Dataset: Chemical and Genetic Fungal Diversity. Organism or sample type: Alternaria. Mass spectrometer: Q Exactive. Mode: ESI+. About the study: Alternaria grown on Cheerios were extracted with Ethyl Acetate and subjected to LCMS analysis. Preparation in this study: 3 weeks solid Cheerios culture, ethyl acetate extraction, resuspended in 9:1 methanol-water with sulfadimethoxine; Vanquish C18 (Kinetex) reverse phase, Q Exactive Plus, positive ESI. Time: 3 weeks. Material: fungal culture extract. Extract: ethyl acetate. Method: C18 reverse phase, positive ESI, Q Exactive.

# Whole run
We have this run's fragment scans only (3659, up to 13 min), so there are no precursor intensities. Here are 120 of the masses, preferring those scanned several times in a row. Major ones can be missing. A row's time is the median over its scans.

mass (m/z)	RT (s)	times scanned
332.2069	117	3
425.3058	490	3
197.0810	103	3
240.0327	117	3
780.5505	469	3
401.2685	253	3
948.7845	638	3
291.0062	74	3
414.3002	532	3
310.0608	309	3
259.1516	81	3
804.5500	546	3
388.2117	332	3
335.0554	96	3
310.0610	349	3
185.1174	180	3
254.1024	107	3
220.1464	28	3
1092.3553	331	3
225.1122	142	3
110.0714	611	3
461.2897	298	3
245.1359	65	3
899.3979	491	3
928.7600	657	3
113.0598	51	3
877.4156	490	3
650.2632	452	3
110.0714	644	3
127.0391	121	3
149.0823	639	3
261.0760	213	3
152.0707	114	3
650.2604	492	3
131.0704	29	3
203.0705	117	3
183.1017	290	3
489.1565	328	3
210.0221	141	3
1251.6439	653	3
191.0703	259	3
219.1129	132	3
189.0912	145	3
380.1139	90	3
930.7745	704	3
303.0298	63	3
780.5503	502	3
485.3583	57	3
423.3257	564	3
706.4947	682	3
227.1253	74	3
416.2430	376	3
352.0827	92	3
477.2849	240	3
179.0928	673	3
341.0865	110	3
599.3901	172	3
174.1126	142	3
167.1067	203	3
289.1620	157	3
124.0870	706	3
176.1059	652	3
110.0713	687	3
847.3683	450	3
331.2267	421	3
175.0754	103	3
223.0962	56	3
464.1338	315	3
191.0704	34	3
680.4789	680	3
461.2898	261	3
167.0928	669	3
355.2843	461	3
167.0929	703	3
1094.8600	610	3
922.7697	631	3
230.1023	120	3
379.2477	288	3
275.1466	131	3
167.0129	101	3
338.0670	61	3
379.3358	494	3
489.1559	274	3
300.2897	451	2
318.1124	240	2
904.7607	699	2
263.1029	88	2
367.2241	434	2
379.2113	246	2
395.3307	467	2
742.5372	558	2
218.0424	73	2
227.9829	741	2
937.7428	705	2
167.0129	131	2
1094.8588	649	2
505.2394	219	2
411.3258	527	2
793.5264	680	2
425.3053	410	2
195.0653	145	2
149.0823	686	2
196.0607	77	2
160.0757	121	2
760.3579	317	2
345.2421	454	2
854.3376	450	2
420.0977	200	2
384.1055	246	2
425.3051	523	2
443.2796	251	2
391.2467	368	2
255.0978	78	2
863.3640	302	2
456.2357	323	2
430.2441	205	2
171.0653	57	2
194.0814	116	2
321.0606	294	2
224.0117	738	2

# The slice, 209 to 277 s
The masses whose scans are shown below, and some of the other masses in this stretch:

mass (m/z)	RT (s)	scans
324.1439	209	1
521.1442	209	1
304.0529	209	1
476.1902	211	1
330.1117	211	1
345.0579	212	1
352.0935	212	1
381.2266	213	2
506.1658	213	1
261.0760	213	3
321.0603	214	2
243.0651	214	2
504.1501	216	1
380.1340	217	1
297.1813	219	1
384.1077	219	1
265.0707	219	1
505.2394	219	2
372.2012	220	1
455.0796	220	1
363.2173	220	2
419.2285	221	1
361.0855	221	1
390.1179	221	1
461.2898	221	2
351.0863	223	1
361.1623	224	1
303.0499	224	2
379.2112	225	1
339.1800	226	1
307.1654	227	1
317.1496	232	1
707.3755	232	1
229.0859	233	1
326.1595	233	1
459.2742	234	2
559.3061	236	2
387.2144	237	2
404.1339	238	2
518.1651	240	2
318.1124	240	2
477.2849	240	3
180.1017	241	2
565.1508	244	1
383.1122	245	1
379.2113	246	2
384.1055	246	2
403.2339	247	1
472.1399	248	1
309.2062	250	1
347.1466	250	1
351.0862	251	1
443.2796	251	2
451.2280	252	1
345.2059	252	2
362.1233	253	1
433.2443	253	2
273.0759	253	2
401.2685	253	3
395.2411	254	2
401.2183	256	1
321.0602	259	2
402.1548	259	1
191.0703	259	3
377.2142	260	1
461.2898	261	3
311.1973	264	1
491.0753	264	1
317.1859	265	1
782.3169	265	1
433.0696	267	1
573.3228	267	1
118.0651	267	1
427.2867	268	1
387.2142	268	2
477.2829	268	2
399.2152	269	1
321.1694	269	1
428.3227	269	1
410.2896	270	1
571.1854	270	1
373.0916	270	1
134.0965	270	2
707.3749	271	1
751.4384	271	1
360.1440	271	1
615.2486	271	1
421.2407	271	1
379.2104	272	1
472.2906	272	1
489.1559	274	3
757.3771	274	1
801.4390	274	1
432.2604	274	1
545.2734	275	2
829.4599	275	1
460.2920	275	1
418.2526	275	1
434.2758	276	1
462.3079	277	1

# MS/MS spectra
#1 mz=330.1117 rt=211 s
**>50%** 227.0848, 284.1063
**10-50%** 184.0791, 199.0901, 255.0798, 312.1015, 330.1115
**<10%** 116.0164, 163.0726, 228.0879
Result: Tentative composition C13H20N3O5S+.
Peaks:
  116.0164 C4H6NOS+
  184.0791 C9H14NOS+ loss of C4H6N2O4
  199.0901 C9H15N2OS+ loss of C4H5NO4
  227.0848 C10H15N2O2S+ loss of C3H5NO3
  255.0798 C11H15N2O3S+ loss of C2H5NO2
  284.1063 C12H18N3O3S+ loss of CH2O2
  312.1015 C13H18N3O4S+ loss of H2O
  330.1115 C13H20N3O5S+ (precursor)

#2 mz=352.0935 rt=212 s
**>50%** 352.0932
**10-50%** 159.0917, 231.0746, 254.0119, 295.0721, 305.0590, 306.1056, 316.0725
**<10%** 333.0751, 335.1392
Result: Losses from the precursor: 2 H2O to 316.0725. No confident formula. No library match.

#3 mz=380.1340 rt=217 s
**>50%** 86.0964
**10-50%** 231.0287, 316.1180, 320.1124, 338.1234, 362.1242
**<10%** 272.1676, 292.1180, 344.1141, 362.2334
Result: Ion formula C18H22NO8+; adduct and structure open.
Peaks:
  86.0964 C5H12N+
  231.0287 C12H7O5+ loss of C6H15NO3
  292.1180 C15H18NO5+ loss of C3H4O3
  316.1180 C17H18NO5+ loss of CH2O2 + H2O
  320.1124 C16H18NO6+ loss of C2H4O2
  338.1234 C16H20NO7+ loss of C2H2O
  344.1141 C18H18NO6+ loss of 2 H2O
  362.1242 C18H20NO7+ loss of H2O

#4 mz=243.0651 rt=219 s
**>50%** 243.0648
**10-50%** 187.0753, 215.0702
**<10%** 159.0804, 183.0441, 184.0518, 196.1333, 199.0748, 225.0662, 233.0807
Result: Ion formula C14H11O4+; adduct and structure open.
Peaks:
  159.0804 C11H11O+ loss of C3O3
  183.0441 C12H7O2+ loss of C2H4O2
  184.0518 C12H8O2+•
  187.0753 C12H11O2+ loss of C2O2
  199.0748 C13H11O2+ loss of CO2
  215.0702 C13H11O3+ loss of CO
  243.0648 C14H11O4+ (precursor)

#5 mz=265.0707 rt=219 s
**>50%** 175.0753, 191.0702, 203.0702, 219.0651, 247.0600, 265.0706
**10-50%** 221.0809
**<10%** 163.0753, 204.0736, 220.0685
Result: Likely formula C13H12O6 ([M+H]+, ion C13H13O6+).
Ranked candidates for C13H12O6 [M+H]+:
  COc1cc(O)c2c(c1)C1OC(=O)CC1(C)OC2=O 0.14
  none of these 0.86
Peaks:
  163.0753 C10H11O2+ loss of C3H2O4
  175.0753 C11H11O2+ loss of C2H2O4
  191.0702 C11H11O3+ loss of C2H2O3
  203.0702 C12H11O3+ loss of CH2O3
  219.0651 C12H11O4+ loss of CH2O2
  221.0809 C12H13O4+ loss of CO2
  247.0600 C13H11O5+ loss of H2O
  265.0706 C13H13O6+ (precursor)

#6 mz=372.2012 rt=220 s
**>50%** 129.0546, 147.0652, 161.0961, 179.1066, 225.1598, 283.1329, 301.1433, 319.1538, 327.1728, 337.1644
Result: Ion formula C18H30NO7+; adduct and structure open.
Peaks:
  129.0546 C6H9O3+
  147.0652 C6H11O4+
  161.0961 C11H13O+
  179.1066 C11H15O2+ loss of C7H15NO5
  283.1329 C18H19O3+
  301.1433 C18H21O4+
  319.1538 C18H23O5+ loss of 2 H2O + NH3
  337.1644 C18H25O6+ loss of H2O + NH3

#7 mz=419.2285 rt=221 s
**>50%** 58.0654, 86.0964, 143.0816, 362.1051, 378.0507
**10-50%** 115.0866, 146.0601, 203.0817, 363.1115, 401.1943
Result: Likely formula C21H30N4O5 ([M+H]+, ion C21H31N4O5+). Class: Carboxylic acids and derivatives.
Peaks:
  58.0654 C3H8N+
  86.0964 C5H12N+
  115.0866 C5H11N2O+
  143.0816 C6H11N2O2+
  146.0601 C9H8NO+
  203.0817 C11H11N2O2+
  401.1943 C21H27N3O5+•

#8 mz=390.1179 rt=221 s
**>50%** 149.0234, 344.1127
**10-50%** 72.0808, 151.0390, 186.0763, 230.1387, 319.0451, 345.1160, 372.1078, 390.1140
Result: Likely formula C19H19NO8 ([M+H]+, ion C19H20NO8+).
Peaks:
  72.0808 C4H10N+
  149.0234 C8H5O3+
  151.0390 C8H7O3+
  186.0763 C8H12NO4+
  319.0451 C15H11O8+ loss of C4H9N
  344.1127 C18H18NO6+ loss of CH2O2
  372.1078 C19H18NO7+ loss of H2O
  390.1140 C19H20NO8+ (precursor)

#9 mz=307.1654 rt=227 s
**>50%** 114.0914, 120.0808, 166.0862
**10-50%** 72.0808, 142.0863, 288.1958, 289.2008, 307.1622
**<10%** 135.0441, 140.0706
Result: Ion formula C16H23N2O4+; adduct and structure open. Class: Carboxylic acids and derivatives.
Peaks:
  72.0808 C4H10N+
  114.0914 C6H12NO+ loss of C10H11NO3
  120.0808 C8H10N+ loss of C8H13NO4
  135.0441 C8H7O2+ loss of C8H16N2O2
  140.0706 C7H10NO2+ loss of C9H13NO2
  142.0863 C7H12NO2+ loss of C9H11NO2
  166.0862 C9H12NO2+ loss of C7H11NO2
  307.1622 C16H23N2O4+ (precursor)

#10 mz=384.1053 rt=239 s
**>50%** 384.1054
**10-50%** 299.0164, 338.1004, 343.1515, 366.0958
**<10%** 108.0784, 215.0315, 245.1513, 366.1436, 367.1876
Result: C18H19NNaO7+ fits the precursor's mass; [M+Na]+ of C18H19NO7. Structure not assigned.
Peaks:
  108.0784 C5H11NNa+
  215.0315 C10H8NaO4+ loss of C8H11NO3
  299.0164 C13H8NaO7+ loss of C5H11N
  338.1004 C17H17NNaO5+ loss of CH2O2
  366.0958 C18H17NNaO6+ loss of H2O
  384.1054 C18H19NNaO7+ (precursor)

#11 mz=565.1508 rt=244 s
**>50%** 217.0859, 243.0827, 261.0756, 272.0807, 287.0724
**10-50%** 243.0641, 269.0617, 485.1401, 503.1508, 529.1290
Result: Formula C21H19F3N10O6 ([M+H]+), rings plus double bonds: 16. No structure assigned.
Peaks:
  503.1508 C20H18F3N10O3+ loss of CH2O3
  529.1290 C21H16F3N10O4+ loss of 2 H2O

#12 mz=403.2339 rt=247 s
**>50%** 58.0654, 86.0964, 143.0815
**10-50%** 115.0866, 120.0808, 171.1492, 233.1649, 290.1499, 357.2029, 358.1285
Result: Likely formula C21H30N4O4 ([M+H]+, ion C21H31N4O4+). Class: Carboxylic acids and derivatives.
Peaks:
  58.0654 C3H8N+
  86.0964 C5H12N+
  115.0866 C5H11N2O+
  120.0808 C8H10N+
  143.0815 C6H11N2O2+
  171.1492 C9H19N2O+
  233.1649 C14H21N2O+ loss of C7H10N2O3
  290.1499 C15H20N3O3+ loss of C6H11NO

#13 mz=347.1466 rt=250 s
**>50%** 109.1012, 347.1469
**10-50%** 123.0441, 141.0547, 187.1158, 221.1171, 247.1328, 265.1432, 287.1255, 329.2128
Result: Likely formula C17H24O6 ([M+Na]+, ion C17H24NaO6+).
Peaks:
  109.1012 C8H13+
  123.0441 C7H7O2+
  141.0547 C7H9O3+
  221.1171 C13H17O3+ loss of C4H7NaO3
  247.1328 C15H19O3+ loss of C2H5NaO3
  265.1432 C15H21O4+ loss of C2H3NaO2
  287.1255 C15H20NaO4+ loss of C2H4O2
  347.1469 C17H24NaO6+ (precursor)

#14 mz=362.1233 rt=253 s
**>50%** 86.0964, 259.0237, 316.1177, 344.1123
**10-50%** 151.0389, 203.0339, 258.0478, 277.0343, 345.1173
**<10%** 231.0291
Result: Ion formula C18H20NO7+; adduct and structure open.
Peaks:
  86.0964 C5H12N+
  151.0389 C8H7O3+
  203.0339 C11H7O4+ loss of C7H13NO3
  231.0291 C12H7O5+ loss of C6H13NO2
  259.0237 C13H7O6+ loss of C5H13NO
  277.0343 C13H9O7+ loss of C5H11N
  316.1177 C17H18NO5+ loss of CH2O2
  344.1123 C18H18NO6+ loss of H2O

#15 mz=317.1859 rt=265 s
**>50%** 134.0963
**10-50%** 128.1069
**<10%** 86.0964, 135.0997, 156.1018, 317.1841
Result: Tentative composition C18H25N2O3+. Class: Carboxylic acids and derivatives.
Ranked candidates for C18H26N2O4 [M+H-H2O]+:
  Simplicilliumtide H, CCC(C)C(NC(C)=O)C(=O)N(C)C(Cc1ccccc1)C(=O)O 0.34
  CC(=O)NC(CC(C)C)C(=O)N(C)C(Cc1ccccc1)C(=O)O (in silico) 0.06
  none of these 0.60
Peaks:
  86.0964 C5H12N+
  128.1069 C7H14NO+ loss of C11H11NO2
  134.0963 C9H12N+ loss of C9H13NO3
  317.1841 C18H25N2O3+ (precursor)

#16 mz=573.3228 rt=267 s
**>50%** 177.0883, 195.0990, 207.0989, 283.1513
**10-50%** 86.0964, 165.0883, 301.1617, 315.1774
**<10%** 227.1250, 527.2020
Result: By mass alone: 86.0964 C5H12N+. Possible markers: 86.0964 (leucine or isoleucine immonium). No confident formula. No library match.

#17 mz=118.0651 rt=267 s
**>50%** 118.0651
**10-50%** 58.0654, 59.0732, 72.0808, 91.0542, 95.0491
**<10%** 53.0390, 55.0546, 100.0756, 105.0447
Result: Tentative composition C8H8N+.

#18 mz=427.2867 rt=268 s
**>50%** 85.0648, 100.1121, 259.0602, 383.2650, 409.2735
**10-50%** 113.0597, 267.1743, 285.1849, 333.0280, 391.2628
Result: By mass alone: 113.0597 C6H9O2+, 100.1121 C6H14N+, 85.0648 C5H9O+. No confident formula. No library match.

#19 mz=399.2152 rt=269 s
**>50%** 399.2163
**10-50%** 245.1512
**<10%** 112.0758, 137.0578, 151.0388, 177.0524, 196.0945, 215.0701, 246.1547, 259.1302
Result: Likely formula C22H32O5 ([M+Na]+, ion C22H32NaO5+). This scan alone may not settle the call.
Peaks:
  137.0578 C6H10NaO2+
  151.0388 C8H7O3+
  177.0524 C8H10NaO3+
  215.0701 C13H11O3+
  245.1512 C14H22NaO2+ loss of C8H10O3
  259.1302 C14H20NaO3+ loss of C8H12O2
  399.2163 C22H32NaO5+ (precursor)

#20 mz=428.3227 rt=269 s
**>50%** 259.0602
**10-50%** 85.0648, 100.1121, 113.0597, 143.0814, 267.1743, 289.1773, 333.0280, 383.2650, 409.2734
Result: Losses from the precursor: C2H7N to 383.2650. By mass alone: 143.0814 C6H11N2O2+, 113.0597 C6H9O2+, 100.1121 C6H14N+, 85.0648 C5H9O+. No confident formula. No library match.

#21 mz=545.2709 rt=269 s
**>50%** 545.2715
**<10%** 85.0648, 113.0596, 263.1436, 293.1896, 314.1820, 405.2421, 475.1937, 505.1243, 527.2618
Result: By mass alone: 113.0596 C6H9O2+, 85.0648 C5H9O+. No confident formula. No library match.

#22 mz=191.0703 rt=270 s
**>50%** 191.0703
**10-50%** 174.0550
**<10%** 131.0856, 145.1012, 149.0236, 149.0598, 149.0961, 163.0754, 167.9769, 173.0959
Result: Tentative composition C11H11O3+. This scan alone may not settle the call.

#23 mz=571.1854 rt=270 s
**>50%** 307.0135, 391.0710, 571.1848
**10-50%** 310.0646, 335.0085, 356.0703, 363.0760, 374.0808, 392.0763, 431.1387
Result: No confident formula. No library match.

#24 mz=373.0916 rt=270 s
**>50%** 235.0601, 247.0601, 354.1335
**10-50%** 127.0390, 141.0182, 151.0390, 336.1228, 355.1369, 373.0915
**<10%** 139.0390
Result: Likely formula C19H16O8 ([M+H]+, ion C19H17O8+).
Peaks:
  127.0390 C6H7O3+
  139.0390 C7H7O3+
  141.0182 C6H5O4+
  151.0390 C8H7O3+
  235.0601 C12H11O5+ loss of C7H6O3
  247.0601 C13H11O5+ loss of C6H6O3
  373.0915 C19H17O8+ (precursor)

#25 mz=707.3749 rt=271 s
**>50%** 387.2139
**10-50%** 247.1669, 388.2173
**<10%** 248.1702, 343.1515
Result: Candidate ion formulas, none certain: C39H56NaO10+, score 0.13. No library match.

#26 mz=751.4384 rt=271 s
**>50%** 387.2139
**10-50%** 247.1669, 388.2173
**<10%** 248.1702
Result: Candidate ion formulas, none certain: C42H64NaO10+, score 0.34. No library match.

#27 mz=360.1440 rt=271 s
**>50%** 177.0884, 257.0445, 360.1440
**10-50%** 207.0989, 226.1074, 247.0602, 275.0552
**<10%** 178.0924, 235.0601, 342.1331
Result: Tentative composition C19H22NO6+.

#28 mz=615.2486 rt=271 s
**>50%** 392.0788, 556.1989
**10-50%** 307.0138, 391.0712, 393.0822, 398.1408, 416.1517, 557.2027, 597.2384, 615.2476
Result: Losses from the precursor: H2O to 597.2384. Candidate ion formulas, none certain: C38H35N2O6+, score 0.41. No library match.

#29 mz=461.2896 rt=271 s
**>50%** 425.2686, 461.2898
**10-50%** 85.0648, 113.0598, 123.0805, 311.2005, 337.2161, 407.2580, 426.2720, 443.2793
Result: Likely formula C27H40O6 ([M+H]+, ion C27H41O6+). Class: Steroids and steroid derivatives.
Peaks:
  85.0648 C5H9O+
  113.0598 C6H9O2+
  123.0805 C8H11O+
  311.2005 C21H27O2+ loss of C6H14O4
  407.2580 C27H35O3+ loss of 3 H2O
  425.2686 C27H37O4+ loss of 2 H2O
  443.2793 C27H39O5+ loss of H2O
  461.2898 C27H41O6+ (precursor)

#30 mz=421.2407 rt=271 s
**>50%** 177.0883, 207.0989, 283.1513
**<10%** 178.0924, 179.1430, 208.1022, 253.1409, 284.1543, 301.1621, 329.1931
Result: [M+H]+ of C16H32N6O7, probably COCOCN(COC)c1nc(N(COC)COC)nc(N(COC)COC)n1. Class: Organonitrogen compounds.
Ranked candidates for C16H32N6O7 [M+H]+:
  COCOCN(COC)c1nc(N(COC)COC)nc(N(COC)COC)n1 0.76
  none of these 0.24
Peaks:
  177.0883 C7H9N6+
  179.1430 C12H19O+
  207.0989 C8H11N6O+
  301.1621 C11H21N6O4+ loss of C5H12O3
  329.1931 C13H25N6O4+ loss of C3H8O3

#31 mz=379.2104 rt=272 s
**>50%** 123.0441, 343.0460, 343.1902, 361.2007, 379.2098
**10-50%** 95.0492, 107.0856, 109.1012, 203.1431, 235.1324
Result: Likely formula C21H30O6 ([M+H]+, ion C21H31O6+).
Peaks:
  95.0492 C6H7O+
  107.0856 C8H11+
  109.1012 C8H13+
  123.0441 C7H7O2+
  203.1431 C14H19O+ loss of C7H12O5
  235.1324 C14H19O3+ loss of C7H12O3
  343.1902 C21H27O4+ loss of 2 H2O
  361.2007 C21H29O5+ loss of H2O
  379.2098 C21H31O6+ (precursor)

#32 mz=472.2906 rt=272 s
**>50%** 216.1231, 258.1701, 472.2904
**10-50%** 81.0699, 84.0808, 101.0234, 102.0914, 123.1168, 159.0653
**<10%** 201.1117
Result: Tentative composition C24H42NO8+. This scan alone may not settle the call.
Peaks:
  81.0699 C6H9+
  84.0808 C5H10N+
  101.0234 C4H5O3+
  102.0914 C5H12NO+
  123.1168 C9H15+
  159.0653 C7H11O4+
  201.1117 C10H17O4+
  216.1231 C10H18NO4+
  258.1701 C13H24NO4+
  472.2904 C24H42NO8+ (precursor)

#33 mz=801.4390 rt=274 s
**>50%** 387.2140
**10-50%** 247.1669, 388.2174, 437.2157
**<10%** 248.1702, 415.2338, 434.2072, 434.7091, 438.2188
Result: Tentative composition C42H66NaO13+. This ion alone may not settle the call.
Peaks:
  247.1669 C14H24NaO2+
  387.2140 C21H32NaO5+
  437.2157 C21H34NaO8+

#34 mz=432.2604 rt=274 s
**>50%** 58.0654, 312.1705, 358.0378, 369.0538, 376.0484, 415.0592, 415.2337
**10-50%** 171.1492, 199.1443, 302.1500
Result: Ion formula C22H34N5O4+; adduct and structure open. Class: Carboxylic acids and derivatives.
Peaks:
  58.0654 C3H8N+
  171.1492 C9H19N2O+
  199.1443 C10H19N2O2+
  302.1500 C16H20N3O3+ loss of C6H14N2O
  312.1705 C18H22N3O2+ loss of C4H12N2O2
  415.2337 C22H31N4O4+ loss of NH3

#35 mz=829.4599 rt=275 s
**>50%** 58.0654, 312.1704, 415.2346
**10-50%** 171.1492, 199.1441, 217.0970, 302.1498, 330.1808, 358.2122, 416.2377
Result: Tentative composition C44H61N8O8+.
Peaks:
  58.0654 C3H8N+
  171.1492 C9H19N2O+
  199.1441 C10H19N2O2+
  217.0970 C12H13N2O2+
  302.1498 C16H20N3O3+
  312.1704 C18H22N3O2+
  330.1808 C18H24N3O3+
  358.2122 C20H28N3O3+

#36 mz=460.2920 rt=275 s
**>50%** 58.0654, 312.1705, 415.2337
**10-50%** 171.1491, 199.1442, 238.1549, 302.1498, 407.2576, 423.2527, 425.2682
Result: Losses from the precursor: C2H7N to 415.2337. By mass alone: 171.1491 C9H19N2O+, 58.0654 C3H8N+. Candidate ion formulas, none certain: C24H38N5O4+, score 0.14. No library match.

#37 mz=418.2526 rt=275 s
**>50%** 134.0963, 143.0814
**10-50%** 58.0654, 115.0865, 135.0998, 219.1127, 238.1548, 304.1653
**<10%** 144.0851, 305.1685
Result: Likely formula C22H32N4O4 ([M+H]+, ion C22H33N4O4+). What was isolated is the M+1 isotope of that ion.

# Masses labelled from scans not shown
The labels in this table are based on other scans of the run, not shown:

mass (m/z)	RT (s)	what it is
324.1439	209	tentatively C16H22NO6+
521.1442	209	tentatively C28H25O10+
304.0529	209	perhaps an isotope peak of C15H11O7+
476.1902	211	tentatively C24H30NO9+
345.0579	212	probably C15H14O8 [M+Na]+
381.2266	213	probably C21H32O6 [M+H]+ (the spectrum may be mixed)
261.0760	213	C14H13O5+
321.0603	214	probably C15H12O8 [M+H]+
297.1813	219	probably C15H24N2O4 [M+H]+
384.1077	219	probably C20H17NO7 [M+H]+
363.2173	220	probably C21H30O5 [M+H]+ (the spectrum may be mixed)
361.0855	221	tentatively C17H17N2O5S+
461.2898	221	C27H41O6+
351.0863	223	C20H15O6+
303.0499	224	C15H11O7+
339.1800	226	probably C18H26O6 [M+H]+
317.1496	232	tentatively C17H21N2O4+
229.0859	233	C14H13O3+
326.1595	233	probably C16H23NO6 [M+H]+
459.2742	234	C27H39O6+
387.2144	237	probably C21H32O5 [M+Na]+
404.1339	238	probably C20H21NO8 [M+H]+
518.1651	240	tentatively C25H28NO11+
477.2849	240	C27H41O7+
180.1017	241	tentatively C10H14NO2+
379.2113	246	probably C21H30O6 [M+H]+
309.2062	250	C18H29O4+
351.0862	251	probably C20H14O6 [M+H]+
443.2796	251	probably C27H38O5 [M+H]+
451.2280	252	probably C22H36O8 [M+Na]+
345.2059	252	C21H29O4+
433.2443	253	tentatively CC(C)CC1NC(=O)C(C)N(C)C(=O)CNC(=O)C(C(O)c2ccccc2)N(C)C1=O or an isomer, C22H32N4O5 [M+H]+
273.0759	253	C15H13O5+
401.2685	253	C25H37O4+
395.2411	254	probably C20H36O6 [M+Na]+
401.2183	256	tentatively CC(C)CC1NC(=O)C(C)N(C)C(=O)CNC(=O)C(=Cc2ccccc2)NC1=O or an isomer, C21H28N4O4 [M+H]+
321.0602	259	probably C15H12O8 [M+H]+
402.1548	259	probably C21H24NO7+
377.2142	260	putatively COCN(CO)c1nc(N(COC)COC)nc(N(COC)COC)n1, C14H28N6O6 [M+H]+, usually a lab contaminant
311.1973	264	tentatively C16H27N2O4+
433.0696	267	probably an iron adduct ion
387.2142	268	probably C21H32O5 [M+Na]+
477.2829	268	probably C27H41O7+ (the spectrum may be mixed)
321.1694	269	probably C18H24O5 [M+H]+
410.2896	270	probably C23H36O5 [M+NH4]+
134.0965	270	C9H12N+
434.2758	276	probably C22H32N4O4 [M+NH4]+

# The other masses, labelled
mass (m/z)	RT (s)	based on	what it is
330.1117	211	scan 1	tentatively C13H20N3O5S+
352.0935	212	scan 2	no label
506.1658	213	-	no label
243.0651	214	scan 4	C14H11O4+
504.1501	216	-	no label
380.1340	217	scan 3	C18H22NO8+
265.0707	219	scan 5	probably C13H12O6 [M+H]+
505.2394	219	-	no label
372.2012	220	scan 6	C18H30NO7+
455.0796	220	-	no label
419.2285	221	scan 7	probably C21H30N4O5 [M+H]+
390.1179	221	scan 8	probably C19H19NO8 [M+H]+
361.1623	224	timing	probably [M+Na]+ of the molecule that gives 339.1800 (C18H26O6)
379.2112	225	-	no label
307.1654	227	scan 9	C16H23N2O4+
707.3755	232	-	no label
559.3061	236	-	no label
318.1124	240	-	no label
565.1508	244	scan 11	probably C21H19F3N10O6 [M+H]+
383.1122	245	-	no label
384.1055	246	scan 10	probably C18H19NO7 [M+Na]+
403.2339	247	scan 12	probably C21H30N4O4 [M+H]+
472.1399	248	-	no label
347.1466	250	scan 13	probably C17H24O6 [M+Na]+
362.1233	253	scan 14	C18H20NO7+
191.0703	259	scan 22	tentatively C11H11O3+
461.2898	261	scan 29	probably C27H40O6 [M+H]+
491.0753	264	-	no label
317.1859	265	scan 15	tentatively C18H25N2O3+
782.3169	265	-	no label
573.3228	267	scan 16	no label
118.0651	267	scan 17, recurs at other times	tentatively C8H8N+ (perhaps background, or a peak's tail)
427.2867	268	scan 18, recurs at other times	no label (perhaps background, or a peak's tail)
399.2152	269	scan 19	probably C22H32O5 [M+Na]+
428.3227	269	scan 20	no label
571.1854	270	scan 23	no label
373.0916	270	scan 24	probably C19H16O8 [M+H]+
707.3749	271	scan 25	no label
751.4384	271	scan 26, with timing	probably [2M+Na]+ of the molecule that gives 387.2142 (C21H32O5)
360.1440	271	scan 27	tentatively C19H22NO6+
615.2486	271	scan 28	no label
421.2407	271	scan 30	likely COCOCN(COC)c1nc(N(COC)COC)nc(N(COC)COC)n1, C16H32N6O7 [M+H]+, usually a lab contaminant
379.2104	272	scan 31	probably C21H30O6 [M+H]+
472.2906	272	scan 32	tentatively C24H42NO8+
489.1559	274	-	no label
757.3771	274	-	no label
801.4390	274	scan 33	tentatively C42H66NaO13+
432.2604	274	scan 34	C22H34N5O4+
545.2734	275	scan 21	no label
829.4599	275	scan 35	tentatively C44H61N8O8+
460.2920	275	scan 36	no label
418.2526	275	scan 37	perhaps an isotope peak of C22H33N4O4+
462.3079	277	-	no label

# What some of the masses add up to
- At 226 s, 2 masses probably come from one molecule, C18H26O6: 339.1800 [M+H]+ and 361.1623 [M+Na]+.
- At 268 s, 2 masses probably come from one molecule, C21H32O5: 387.2142 [M+Na]+ and 751.4384 [2M+Na]+.